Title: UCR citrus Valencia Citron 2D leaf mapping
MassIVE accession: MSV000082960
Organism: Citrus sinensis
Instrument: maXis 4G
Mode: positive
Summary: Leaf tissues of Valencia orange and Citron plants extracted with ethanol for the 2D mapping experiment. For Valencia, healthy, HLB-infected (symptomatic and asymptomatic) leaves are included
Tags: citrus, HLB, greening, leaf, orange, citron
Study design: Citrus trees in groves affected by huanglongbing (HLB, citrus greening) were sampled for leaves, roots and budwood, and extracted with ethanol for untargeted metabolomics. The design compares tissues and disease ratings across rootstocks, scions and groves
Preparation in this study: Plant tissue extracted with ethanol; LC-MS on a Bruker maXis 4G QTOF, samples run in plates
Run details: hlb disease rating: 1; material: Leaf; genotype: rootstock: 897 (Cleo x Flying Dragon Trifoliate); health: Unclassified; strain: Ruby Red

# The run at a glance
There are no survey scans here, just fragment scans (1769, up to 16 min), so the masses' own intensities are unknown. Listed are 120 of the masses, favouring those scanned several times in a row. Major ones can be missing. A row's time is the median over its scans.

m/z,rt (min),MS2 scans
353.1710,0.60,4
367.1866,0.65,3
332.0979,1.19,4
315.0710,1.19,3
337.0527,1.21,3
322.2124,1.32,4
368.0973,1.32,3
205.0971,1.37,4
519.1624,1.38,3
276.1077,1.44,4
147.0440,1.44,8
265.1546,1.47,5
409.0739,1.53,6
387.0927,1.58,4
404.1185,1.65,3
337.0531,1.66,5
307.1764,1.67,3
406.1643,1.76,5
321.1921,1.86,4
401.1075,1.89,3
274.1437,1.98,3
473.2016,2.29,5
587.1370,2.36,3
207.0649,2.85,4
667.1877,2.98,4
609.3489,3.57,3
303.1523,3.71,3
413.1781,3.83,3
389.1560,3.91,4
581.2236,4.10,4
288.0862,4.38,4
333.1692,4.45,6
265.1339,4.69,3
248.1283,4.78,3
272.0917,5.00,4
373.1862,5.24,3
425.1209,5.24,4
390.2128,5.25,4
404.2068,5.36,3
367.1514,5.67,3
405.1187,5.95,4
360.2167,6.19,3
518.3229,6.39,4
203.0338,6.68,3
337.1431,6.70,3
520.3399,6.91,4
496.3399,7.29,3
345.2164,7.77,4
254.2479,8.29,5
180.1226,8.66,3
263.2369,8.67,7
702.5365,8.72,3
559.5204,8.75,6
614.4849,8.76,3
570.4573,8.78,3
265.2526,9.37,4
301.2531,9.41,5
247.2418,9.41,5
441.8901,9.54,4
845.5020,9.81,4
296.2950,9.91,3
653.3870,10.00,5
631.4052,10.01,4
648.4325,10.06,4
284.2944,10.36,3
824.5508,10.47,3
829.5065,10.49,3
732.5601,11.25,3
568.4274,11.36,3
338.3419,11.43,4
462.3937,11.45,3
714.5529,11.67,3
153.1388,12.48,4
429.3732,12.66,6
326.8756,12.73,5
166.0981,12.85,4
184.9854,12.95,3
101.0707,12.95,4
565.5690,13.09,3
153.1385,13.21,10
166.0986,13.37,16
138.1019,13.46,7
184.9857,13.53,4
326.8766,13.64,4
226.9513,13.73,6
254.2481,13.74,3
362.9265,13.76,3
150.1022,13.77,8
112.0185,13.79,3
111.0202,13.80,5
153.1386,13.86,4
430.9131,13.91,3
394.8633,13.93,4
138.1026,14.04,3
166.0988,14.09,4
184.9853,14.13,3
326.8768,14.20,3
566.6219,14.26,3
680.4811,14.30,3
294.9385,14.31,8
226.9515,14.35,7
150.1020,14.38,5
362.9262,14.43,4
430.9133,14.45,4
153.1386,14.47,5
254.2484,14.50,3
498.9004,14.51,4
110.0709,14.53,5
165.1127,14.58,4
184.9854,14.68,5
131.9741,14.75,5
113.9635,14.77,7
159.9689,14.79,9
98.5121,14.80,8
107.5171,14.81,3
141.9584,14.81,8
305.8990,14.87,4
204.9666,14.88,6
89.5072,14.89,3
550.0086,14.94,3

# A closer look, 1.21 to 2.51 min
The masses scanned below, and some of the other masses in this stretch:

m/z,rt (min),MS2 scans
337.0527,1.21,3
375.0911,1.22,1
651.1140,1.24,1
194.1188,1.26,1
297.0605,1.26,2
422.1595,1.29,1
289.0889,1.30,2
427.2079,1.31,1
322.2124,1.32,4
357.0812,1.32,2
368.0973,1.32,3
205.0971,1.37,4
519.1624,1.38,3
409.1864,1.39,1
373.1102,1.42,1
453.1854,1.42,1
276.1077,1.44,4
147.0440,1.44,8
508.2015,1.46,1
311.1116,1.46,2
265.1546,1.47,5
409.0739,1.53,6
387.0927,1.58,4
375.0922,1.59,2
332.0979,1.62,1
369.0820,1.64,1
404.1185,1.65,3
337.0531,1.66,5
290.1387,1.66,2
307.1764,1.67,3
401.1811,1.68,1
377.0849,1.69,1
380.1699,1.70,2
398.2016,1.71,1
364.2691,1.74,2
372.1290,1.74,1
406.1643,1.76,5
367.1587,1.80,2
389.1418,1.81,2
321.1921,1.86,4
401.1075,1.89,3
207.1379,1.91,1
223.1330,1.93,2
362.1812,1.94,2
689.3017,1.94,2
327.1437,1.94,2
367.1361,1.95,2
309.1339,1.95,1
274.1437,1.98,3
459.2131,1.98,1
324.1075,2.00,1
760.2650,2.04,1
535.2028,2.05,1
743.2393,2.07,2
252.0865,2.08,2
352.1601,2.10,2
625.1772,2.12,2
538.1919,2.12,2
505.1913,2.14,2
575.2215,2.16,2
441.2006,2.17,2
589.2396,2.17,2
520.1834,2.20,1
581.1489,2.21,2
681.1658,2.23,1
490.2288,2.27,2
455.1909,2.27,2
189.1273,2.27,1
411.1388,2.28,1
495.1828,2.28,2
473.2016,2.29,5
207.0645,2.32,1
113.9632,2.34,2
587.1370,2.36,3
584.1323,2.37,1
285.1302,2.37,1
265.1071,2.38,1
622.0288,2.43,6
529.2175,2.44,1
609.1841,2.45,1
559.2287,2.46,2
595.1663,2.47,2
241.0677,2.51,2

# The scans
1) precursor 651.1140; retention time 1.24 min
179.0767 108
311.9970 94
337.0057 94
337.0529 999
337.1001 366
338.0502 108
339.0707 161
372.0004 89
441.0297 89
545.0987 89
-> Best ion formula, uncertain: C26H28NaO18+. This scan alone may not settle the call.
Fragment ions:
  337.0057 C10H9O13+

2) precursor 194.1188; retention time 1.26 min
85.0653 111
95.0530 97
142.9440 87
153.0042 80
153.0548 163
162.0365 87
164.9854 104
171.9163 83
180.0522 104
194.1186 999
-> Best ion formula, uncertain: C11H16NO2+. This scan alone may not settle the call.

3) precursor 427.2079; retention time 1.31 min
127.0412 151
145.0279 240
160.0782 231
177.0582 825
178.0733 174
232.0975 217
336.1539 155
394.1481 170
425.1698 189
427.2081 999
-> Likely formula C20H30N2O8 ([M+H]+, ion C20H31N2O8+). Likely class: Organooxygen compounds. This scan alone may not settle the call.
Fragment ions:
  145.0279 C9H5O2+
  232.0975 C13H14NO3+
  427.2081 precursor
Ranked candidates for C20H30N2O8 [M+H]+:
  COc1cc(C=CC(=O)NCCCCN)ccc1OC1OC(CO)C(O)C(O)C1O (in silico): 0.21
  none of these: 0.79

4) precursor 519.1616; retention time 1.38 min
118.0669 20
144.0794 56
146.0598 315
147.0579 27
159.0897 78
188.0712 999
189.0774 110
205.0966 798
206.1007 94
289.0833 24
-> Best ion formula, uncertain: C24H27N2O11+.
Fragment ions:
  144.0794 C10H10N+
  146.0598 C9H8NO+
  188.0712 C11H10NO2+
  205.0966 C11H13N2O2+

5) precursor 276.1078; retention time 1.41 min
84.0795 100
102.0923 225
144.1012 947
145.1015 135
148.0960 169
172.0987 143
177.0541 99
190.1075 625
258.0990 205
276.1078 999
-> Ion formula C11H18NO7+; adduct and structure open. Likely class: Carboxylic acids and derivatives.
Fragment ions:
  84.0795 C5H10N+
  102.0923 C5H12NO+
  144.1012 C7H14NO2+
  148.0960 C6H14NO3+
  177.0541 C10H9O3+
  190.1075 C8H16NO4+ loss of C3H2O3
  258.0990 C11H16NO6+ loss of H2O
  276.1078 precursor

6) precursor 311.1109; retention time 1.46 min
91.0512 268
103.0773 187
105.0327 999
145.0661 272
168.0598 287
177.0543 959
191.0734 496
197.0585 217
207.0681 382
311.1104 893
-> Best ion formula, uncertain: C15H19O7+. This scan alone may not settle the call.

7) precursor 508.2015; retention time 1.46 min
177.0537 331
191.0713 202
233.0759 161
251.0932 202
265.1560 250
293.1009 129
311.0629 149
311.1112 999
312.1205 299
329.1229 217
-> Best ion formula, uncertain: C21H34NO13+.
Fragment ions:
  177.0537 C10H9O3+
  191.0713 C11H11O3+
  265.1560 C19H21O+
  311.0629 C10H15O11+
  311.1112 C15H19O7+
  312.1205 C18H18NO4+
  329.1229 C15H21O8+

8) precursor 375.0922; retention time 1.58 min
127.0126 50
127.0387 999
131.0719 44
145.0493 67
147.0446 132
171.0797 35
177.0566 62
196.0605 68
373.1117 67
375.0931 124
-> Likely formula C15H18O11 ([M+H]+, ion C15H19O11+).
Fragment ions:
  127.0387 C6H7O3+
  145.0493 C6H9O4+
  147.0446 C9H7O2+
  375.0931 precursor
Ranked candidates for C15H18O11 [M+H]+:
  Cc1occc(=O)c1OC1OC(COC(=O)CC(=O)O)C(O)C(O)C1O (in silico): 0.15
  none of these: 0.85

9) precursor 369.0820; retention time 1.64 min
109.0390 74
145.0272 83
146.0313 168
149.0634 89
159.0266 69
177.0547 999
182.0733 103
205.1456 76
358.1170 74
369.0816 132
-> Likely formula C16H16O10 ([M+H]+, ion C16H17O10+). This scan alone may not settle the call.
Fragment ions:
  145.0272 C9H5O2+
  177.0547 C10H9O3+
  369.0816 precursor

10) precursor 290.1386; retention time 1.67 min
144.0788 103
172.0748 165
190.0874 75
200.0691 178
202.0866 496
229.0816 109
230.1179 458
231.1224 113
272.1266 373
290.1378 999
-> Likely formula C16H19NO4 ([M+H]+, ion C16H20NO4+).
Fragment ions:
  172.0748 C11H10NO+
  190.0874 C11H12NO2+
  200.0691 C12H10NO2+ loss of C4H10O2
  202.0866 C12H12NO2+ loss of C4H8O2
  230.1179 C14H16NO2+ loss of C2H4O2
  272.1266 C16H18NO3+ loss of H2O
  290.1378 precursor

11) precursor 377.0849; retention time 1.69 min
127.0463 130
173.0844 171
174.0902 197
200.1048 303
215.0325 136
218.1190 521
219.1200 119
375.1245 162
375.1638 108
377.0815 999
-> Ion formula C16H18NaO9+; adduct and structure open. This ion alone may not settle the call.

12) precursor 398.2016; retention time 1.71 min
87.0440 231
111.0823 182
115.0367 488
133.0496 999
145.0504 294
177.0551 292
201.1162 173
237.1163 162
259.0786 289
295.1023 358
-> Best ion formula, uncertain: C16H32NO10+.
Fragment ions:
  87.0440 C4H7O2+
  133.0496 C5H9O4+
  145.0504 C6H9O4+
  177.0551 C10H9O3+
  295.1023 C11H19O9+
Ranked candidates for C16H28O10 [M+NH4]+:
  3-Methyl-3-butenyl apiosyl-(1->6)-glucoside, C=C(C)CCOC1OC(COC2OCC(O)(CO)C2O)C(O)C(O)C1O: 0.20
  Prenyl apiosyl-(1->6)-glucoside, CC(C)=CCOC1OC(COC2OCC(O)(CO)C2O)C(O)C(O)C1O: 0.09
  C=CC(C)(C)OC1OC(COC2OCC(O)(CO)C2O)C(O)C(O)C1O: 0.07
  Pentose-Hexose + C5H9, CC(C)=CCOC1OC(COC2OCC(O)C(O)C2O)C(O)C(O)C1O: 0.04
  none of these: 0.60

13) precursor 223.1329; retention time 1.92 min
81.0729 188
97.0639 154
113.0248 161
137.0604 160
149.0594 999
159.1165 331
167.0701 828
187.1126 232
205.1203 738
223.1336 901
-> Ion formula C13H19O3+; adduct and structure open.
Fragment ions:
  97.0639 C6H9O+
  137.0604 C8H9O2+ loss of C5H10O
  149.0594 C9H9O2+ loss of C4H10O
  159.1165 C12H15+ loss of CH2O2 + H2O
  167.0701 C9H11O3+ loss of C4H8
  187.1126 C13H15O+ loss of 2 H2O
  205.1203 C13H17O2+ loss of H2O
  223.1336 precursor

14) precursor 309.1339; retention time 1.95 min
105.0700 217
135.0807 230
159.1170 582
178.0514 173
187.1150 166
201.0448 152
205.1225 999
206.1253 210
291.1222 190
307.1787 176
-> Best ion formula, uncertain: C16H21O6+.
Fragment ions:
  105.0700 C8H9+
  135.0807 C9H11O+
  159.1170 C12H15+
  205.1225 C13H17O2+
  291.1222 C16H19O5+ loss of H2O

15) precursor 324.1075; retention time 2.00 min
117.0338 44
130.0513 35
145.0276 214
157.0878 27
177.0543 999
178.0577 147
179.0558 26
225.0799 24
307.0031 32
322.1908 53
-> Ion formula C15H18NO7+; adduct and structure open.
Fragment ions:
  117.0338 C8H5O+
  145.0276 C9H5O2+
  177.0543 C10H9O3+

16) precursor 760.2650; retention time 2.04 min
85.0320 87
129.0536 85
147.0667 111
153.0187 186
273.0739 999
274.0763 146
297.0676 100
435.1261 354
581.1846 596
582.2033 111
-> Likely formula C33H42O19 ([M+NH4]+, ion C33H46NO19+). Likely class: Flavonoids.
Fragment ions:
  129.0536 C6H9O3+
  153.0187 C7H5O4+
  273.0739 C15H13O5+
  435.1261 C21H23O10+
  581.1846 C27H33O14+
  582.2033 C23H36NO16+
Ranked candidates for C33H42O19 [M+NH4]+:
  CC1OC(OCC2OC(Oc3cc(O)c4c(c3)OC(c3ccc(OC5OC(CO)C(O)C(O)C5O)cc3)CC4=O)C(O)C(O)C2O)C(O)C(O)C1O: 0.16
  CC1OC(OC2C(Oc3cc(O)c4c(c3)OC(c3ccc(O)cc3)CC4=O)OC(CO)C(O)C2O)C(O)C(O)C1OC1OC(CO)C(O)C(O)C1O: 0.11
  CC1OC(OC2C(Oc3cc(O)c4c(c3)OC(c3ccc(OC5OC(CO)C(O)C(O)C5O)cc3)CC4=O)OC(CO)C(O)C2O)C(O)C(O)C1O: 0.09
  none of these: 0.64

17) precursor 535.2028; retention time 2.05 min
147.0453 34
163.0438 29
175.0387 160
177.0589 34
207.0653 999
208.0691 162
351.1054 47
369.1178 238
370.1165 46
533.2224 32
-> Likely formula C23H34O14 ([M+H]+, ion C23H35O14+). This scan alone may not settle the call.
Fragment ions:
  175.0387 C10H7O3+
  207.0653 C11H11O4+
  369.1178 C17H21O9+
Ranked candidates for C23H34O14 [M+H]+:
  COc1cc(C=CC(=O)OCC2OC(OCC(O)C(O)C(O)C(C)O)C(O)C(O)C2O)cc(OC)c1O (in silico): 0.19
  none of these: 0.81

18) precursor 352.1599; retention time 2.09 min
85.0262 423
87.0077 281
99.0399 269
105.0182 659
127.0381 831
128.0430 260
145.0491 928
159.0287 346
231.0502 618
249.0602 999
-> Likely formula C14H22O9 ([M+NH4]+, ion C14H26NO9+).
Fragment ions:
  87.0077 C3H3O3+
  105.0182 C3H5O4+
  127.0381 C6H7O3+
  145.0491 C6H9O4+
  159.0287 C6H7O5+
  249.0602 C9H13O8+
Ranked candidates for C14H22O9 [M+NH4]+:
  CC(C)=CCOC1OC(COC(=O)CC(=O)O)C(O)C(O)C1O (in silico): 0.08
  C=CC(C)(C)OC1OC(COC(=O)CC(=O)O)C(O)C(O)C1O (in silico): 0.03
  none of these: 0.89

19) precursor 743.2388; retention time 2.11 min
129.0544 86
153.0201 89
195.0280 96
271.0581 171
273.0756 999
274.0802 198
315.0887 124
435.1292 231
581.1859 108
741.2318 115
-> Appears at about the same time as scan 16, and together they fit one molecule, C33H42O19, as [M+NH4]+ there and [M+H]+ here. The ion is then C33H43O19+.
Fragment ions:
  129.0544 C6H9O3+
  195.0280 C9H7O5+
  271.0581 C15H11O5+
  273.0756 C15H13O5+
  315.0887 C10H19O11+
  435.1292 C21H23O10+
  581.1859 C27H33O14+

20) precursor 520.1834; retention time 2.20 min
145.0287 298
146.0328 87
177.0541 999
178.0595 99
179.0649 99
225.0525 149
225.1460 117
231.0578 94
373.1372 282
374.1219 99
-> Best ion formula, uncertain: C25H30NO11+. This scan alone may not settle the call.
Fragment ions:
  145.0287 C9H5O2+
  177.0541 C10H9O3+
  225.0525 C14H9O3+
  225.1460 C13H21O3+
  374.1219 C19H20NO7+

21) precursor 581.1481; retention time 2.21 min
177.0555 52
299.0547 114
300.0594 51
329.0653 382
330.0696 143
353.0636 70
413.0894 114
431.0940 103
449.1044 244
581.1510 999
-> Formula C26H28O15, ion [M+H]+. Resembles 2''-O-beta-D-Xylopyranosylorientin (O=c1cc(-c2ccc(O)c(O)c2)oc2c(C3OC(CO)C(O)C(O)C3OC3OCC(O)C(O)C3O)c(O)cc(O)c12) but not peak for peak; possibly an isomer. Class: Phenylpropanoids and polyketides > Flavonoids.
Fragment ions:
  299.0547 C16H11O6+
  329.0653 C17H13O7+
  353.0636 C19H13O7+
  431.0940 C21H19O10+
  449.1044 C21H21O11+
  581.1510 precursor

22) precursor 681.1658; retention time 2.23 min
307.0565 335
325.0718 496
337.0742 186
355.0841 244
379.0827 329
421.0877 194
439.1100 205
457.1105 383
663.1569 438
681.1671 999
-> Likely formula C30H32O18 ([M+H]+, ion C30H33O18+).
Fragment ions:
  325.0718 C18H13O6+
  337.0742 C12H17O11+
  355.0841 C12H19O12+
  379.0827 C21H15O7+
  421.0877 C23H17O8+
  439.1100 C16H23O14+
  457.1105 C23H21O10+
  663.1569 C30H31O17+ loss of H2O
  681.1671 precursor
Ranked candidates for C30H32O18 [M+H]+:
  O=C(O)CC(=O)OCC1OC(c2c(O)c(C3OC(CO)C(O)C(O)C3O)c3oc(-c4ccc(O)cc4)cc(=O)c3c2O)C(O)C(O)C1O (in silico): 0.08
  O=C(O)CC(=O)OC1C(CO)OC(c2c(O)c(C3OC(CO)C(O)C(O)C3O)c3oc(-c4ccc(O)cc4)cc(=O)c3c2O)C(O)C1O: 0.05
  O=C(O)CC(=O)OCC1OC(c2c(O)c(C3OC(CO)C(O)C(O)C3O)c(O)c3c(=O)cc(-c4ccc(O)cc4)oc23)C(O)C(O)C1O (in silico): 0.05
  none of these: 0.82

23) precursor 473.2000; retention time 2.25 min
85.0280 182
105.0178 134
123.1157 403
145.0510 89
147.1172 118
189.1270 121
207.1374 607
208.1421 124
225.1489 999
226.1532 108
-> Ion formula C22H33O11+; adduct and structure open.
Fragment ions:
  85.0280 C4H5O2+
  105.0178 C3H5O4+
  123.1157 C9H15+
  147.1172 C11H15+
  189.1270 C13H17O+
  207.1374 C13H19O2+
  225.1489 C13H21O3+

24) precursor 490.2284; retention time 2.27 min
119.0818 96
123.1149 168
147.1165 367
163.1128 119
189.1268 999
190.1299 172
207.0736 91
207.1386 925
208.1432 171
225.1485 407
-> Likely formula C22H32O11 ([M+NH4]+, ion C22H36NO11+).
Fragment ions:
  147.1165 C11H15+
  163.1128 C11H15O+
  189.1268 C13H17O+
  207.1386 C13H19O2+
  225.1485 C13H21O3+

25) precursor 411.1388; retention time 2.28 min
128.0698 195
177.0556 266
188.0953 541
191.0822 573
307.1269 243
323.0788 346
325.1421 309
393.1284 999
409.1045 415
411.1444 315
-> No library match. No formula scored well. Neutral losses: H2O to 393.1284.

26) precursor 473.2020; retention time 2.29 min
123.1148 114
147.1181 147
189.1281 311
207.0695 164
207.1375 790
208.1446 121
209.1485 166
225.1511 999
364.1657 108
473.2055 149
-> Elutes with scan 24, and together they fit one molecule, C22H32O11, as [M+NH4]+ there and [M+H]+ here. So this ion is probably C22H33O11+.

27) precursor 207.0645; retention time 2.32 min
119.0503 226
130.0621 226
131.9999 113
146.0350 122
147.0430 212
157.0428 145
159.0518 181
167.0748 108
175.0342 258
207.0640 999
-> Ion formula C11H11O4+; adduct and structure open.

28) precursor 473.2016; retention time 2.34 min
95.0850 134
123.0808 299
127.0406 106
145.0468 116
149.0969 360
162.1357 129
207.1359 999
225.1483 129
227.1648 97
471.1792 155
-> Comes out with scan 24, and together they fit one molecule, C22H32O11, as [M+NH4]+ there and [M+H]+ here. That would make the ion C22H33O11+.
Fragment ions:
  95.0850 C7H11+
  123.0808 C8H11O+
  149.0969 C10H13O+
  207.1359 C13H19O2+
  225.1483 C13H21O3+
  227.1648 C13H23O3+

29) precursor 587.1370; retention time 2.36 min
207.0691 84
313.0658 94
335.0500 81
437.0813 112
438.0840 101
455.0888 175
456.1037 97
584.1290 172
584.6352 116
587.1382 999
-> Ion formula C26H28NaO14+; adduct and structure open. This scan alone may not settle the call.

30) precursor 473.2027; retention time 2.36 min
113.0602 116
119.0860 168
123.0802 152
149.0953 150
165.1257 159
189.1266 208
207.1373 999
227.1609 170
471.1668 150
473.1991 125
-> Appears at about the same time as scan 24, and the two masses fit one molecule, C22H32O11, as [M+NH4]+ there and [M+H]+ here. The ion is then C22H33O11+.
Fragment ions:
  113.0602 C6H9O2+
  119.0860 C9H11+
  123.0802 C8H11O+
  149.0953 C10H13O+
  165.1257 C11H17O+
  189.1266 C13H17O+
  207.1373 C13H19O2+
  473.1991 precursor

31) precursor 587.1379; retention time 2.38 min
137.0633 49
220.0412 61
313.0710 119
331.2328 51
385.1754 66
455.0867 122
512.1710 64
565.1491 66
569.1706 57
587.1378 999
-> Ion formula C26H28NaO14+; adduct and structure open. This scan alone may not settle the call.

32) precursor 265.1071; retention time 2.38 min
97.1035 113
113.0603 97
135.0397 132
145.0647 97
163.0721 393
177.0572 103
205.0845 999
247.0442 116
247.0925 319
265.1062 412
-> Ion formula C14H17O5+; adduct and structure open.

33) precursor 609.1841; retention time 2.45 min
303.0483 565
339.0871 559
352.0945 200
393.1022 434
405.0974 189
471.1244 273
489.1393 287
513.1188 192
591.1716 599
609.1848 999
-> Best ion formula, uncertain: C28H33O15+.
Fragment ions:
  303.0483 C15H11O7+
  339.0871 C19H15O6+
  393.1022 C15H21O12+
  471.1244 C24H23O10+
  489.1393 C24H25O11+
  513.1188 C22H25O14+ loss of C6H8O
  591.1716 C28H31O14+ loss of H2O
  609.1848 precursor

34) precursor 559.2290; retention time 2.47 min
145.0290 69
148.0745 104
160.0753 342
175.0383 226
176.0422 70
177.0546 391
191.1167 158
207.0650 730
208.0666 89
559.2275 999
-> Likely formula C28H34N2O10 ([M+H]+, ion C28H35N2O10+).
Fragment ions:
  145.0290 C9H5O2+
  148.0745 C9H10NO+
  160.0753 C10H10NO+
  175.0383 C10H7O3+
  177.0546 C10H9O3+
  191.1167 C11H15N2O+
  207.0650 C11H11O4+
  559.2275 precursor
Ranked candidates for C28H34N2O10 [M+H]+:
  CNCCc1c[nH]c2ccc(OC3OC(COC(=O)C=Cc4cc(OC)c(O)c(OC)c4)C(O)C(O)C3O)cc12 (in silico): 0.16
  none of these: 0.84

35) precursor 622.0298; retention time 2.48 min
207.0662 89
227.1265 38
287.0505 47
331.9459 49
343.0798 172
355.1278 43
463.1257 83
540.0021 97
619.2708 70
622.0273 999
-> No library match. No formula scored well.

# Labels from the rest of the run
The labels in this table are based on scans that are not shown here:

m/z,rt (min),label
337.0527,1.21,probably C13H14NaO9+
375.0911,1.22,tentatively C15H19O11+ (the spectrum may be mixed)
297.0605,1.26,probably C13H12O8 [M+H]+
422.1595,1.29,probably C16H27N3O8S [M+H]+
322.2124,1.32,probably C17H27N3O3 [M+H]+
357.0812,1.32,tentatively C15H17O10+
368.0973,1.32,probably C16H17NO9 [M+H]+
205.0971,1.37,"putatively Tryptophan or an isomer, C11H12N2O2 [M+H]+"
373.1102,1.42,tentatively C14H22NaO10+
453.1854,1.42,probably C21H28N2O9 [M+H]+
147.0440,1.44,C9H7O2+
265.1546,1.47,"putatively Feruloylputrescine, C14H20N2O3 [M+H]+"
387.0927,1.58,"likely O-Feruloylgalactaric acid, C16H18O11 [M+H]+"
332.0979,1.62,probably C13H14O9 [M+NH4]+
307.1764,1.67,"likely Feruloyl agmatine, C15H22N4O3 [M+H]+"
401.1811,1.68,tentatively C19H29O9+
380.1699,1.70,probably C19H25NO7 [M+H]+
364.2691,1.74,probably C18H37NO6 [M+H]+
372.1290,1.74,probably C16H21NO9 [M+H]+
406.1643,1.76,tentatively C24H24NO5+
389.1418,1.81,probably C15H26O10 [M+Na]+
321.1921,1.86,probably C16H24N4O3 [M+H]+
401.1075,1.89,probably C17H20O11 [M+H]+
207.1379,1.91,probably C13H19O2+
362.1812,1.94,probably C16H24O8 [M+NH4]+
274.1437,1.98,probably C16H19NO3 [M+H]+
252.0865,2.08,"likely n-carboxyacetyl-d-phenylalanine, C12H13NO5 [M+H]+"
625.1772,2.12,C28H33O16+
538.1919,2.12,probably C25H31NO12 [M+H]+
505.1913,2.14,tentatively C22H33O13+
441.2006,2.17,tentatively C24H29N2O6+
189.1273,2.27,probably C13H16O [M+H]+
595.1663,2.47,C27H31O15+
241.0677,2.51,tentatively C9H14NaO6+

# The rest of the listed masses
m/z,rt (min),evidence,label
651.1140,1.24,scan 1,tentatively C26H28NaO18+
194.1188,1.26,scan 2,tentatively C11H16NO2+
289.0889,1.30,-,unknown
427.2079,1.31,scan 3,probably C20H30N2O8 [M+H]+
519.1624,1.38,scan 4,tentatively C24H27N2O11+
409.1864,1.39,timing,probably [2M+H]+ of the molecule that gives 205.0971 (putatively Tryptophan or an isomer)
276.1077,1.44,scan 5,C11H18NO7+
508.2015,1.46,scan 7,tentatively C21H34NO13+
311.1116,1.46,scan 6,tentatively C15H19O7+
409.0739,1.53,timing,probably [M+Na]+ of the molecule that gives 387.0927 (likely O-Feruloylgalactaric acid)
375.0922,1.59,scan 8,probably C15H18O11 [M+H]+
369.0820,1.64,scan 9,probably C16H16O10 [M+H]+
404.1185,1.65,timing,probably [M+NH4]+ of the molecule that gives 387.0927 (likely O-Feruloylgalactaric acid)
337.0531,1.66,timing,probably [M+Na]+ of the molecule that gives 332.0979 (C13H14O9)
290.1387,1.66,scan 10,probably C16H19NO4 [M+H]+
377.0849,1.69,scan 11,probably C16H18NaO9+
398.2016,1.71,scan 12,tentatively C16H32NO10+
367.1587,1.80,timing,probably [M+H]+ of the molecule that gives 389.1418 (C15H26O10)
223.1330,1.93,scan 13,C13H19O3+
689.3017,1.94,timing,probably [2M+H]+ of the molecule that gives 362.1812 (C16H24O8)
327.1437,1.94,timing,probably [M+H-H2O]+ of the molecule that gives 362.1812 (C16H24O8)
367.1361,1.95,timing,probably [M+Na]+ of the molecule that gives 362.1812 (C16H24O8)
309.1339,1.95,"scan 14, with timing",probably [M+H-2H2O]+ of the molecule that gives 362.1812 (C16H24O8)
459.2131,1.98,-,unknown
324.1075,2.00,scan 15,C15H18NO7+
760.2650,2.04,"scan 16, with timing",probably [M+NH4]+ of the molecule that gives 743.2393 (C33H42O19)
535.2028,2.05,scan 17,probably C23H34O14 [M+H]+
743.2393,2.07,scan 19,probably C33H42O19 [M+H]+
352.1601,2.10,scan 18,probably C14H22O9 [M+NH4]+
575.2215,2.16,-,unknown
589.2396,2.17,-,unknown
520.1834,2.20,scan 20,tentatively C25H30NO11+
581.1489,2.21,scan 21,"tentatively 2''-O-beta-D-Xylopyranosylorientin or an isomer, C26H28O15 [M+H]+"
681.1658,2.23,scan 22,probably C30H32O18 [M+H]+
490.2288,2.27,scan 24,probably C22H32O11 [M+NH4]+
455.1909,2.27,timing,probably [M+H-H2O]+ of the molecule that gives 490.2288 (C22H32O11)
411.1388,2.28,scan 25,unknown
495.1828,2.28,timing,probably [M+Na]+ of the molecule that gives 490.2288 (C22H32O11)
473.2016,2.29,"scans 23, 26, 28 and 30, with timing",probably [M+H]+ of the molecule that gives 490.2288 (C22H32O11)
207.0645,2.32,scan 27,probably C11H11O4+
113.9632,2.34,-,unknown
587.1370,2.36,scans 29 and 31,probably C26H28NaO14+
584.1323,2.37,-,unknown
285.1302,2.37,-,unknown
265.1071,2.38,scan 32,probably C14H17O5+
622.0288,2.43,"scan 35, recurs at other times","unknown (perhaps background, or a peak's tail)"
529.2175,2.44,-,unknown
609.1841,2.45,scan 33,tentatively C28H33O15+
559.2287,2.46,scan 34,probably C28H34N2O10 [M+H]+

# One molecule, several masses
- At 1.37 min, 2 masses probably come from one molecule, putatively Tryptophan or an isomer (C11H12N2O2): 205.0971 [M+H]+ and 409.1864 [2M+H]+.
- At 1.58 min, 3 masses probably come from one molecule, likely O-Feruloylgalactaric acid (C16H18O11): 387.0927 [M+H]+, 409.0739 [M+Na]+ and 404.1185 [M+NH4]+.
- At 1.62 min, 2 masses probably come from one molecule, C13H14O9: 332.0979 [M+NH4]+ and 337.0531 [M+Na]+.
- At 1.81 min, 2 masses probably come from one molecule, C15H26O10: 389.1418 [M+Na]+ and 367.1587 [M+H]+.
- At 1.94 min, 5 masses probably come from one molecule, C16H24O8: 362.1812 [M+NH4]+, 367.1361 [M+Na]+, 327.1437 [M+H-H2O]+, 309.1339 [M+H-2H2O]+ and 689.3017 [2M+H]+.
- At 2.07 min, 2 masses probably come from one molecule, C33H42O19: 743.2393 [M+H]+ and 760.2650 [M+NH4]+.
- At 2.27 min, 4 masses probably come from one molecule, C22H32O11: 490.2288 [M+NH4]+, 473.2016 [M+H]+, 495.1828 [M+Na]+ and 455.1909 [M+H-H2O]+.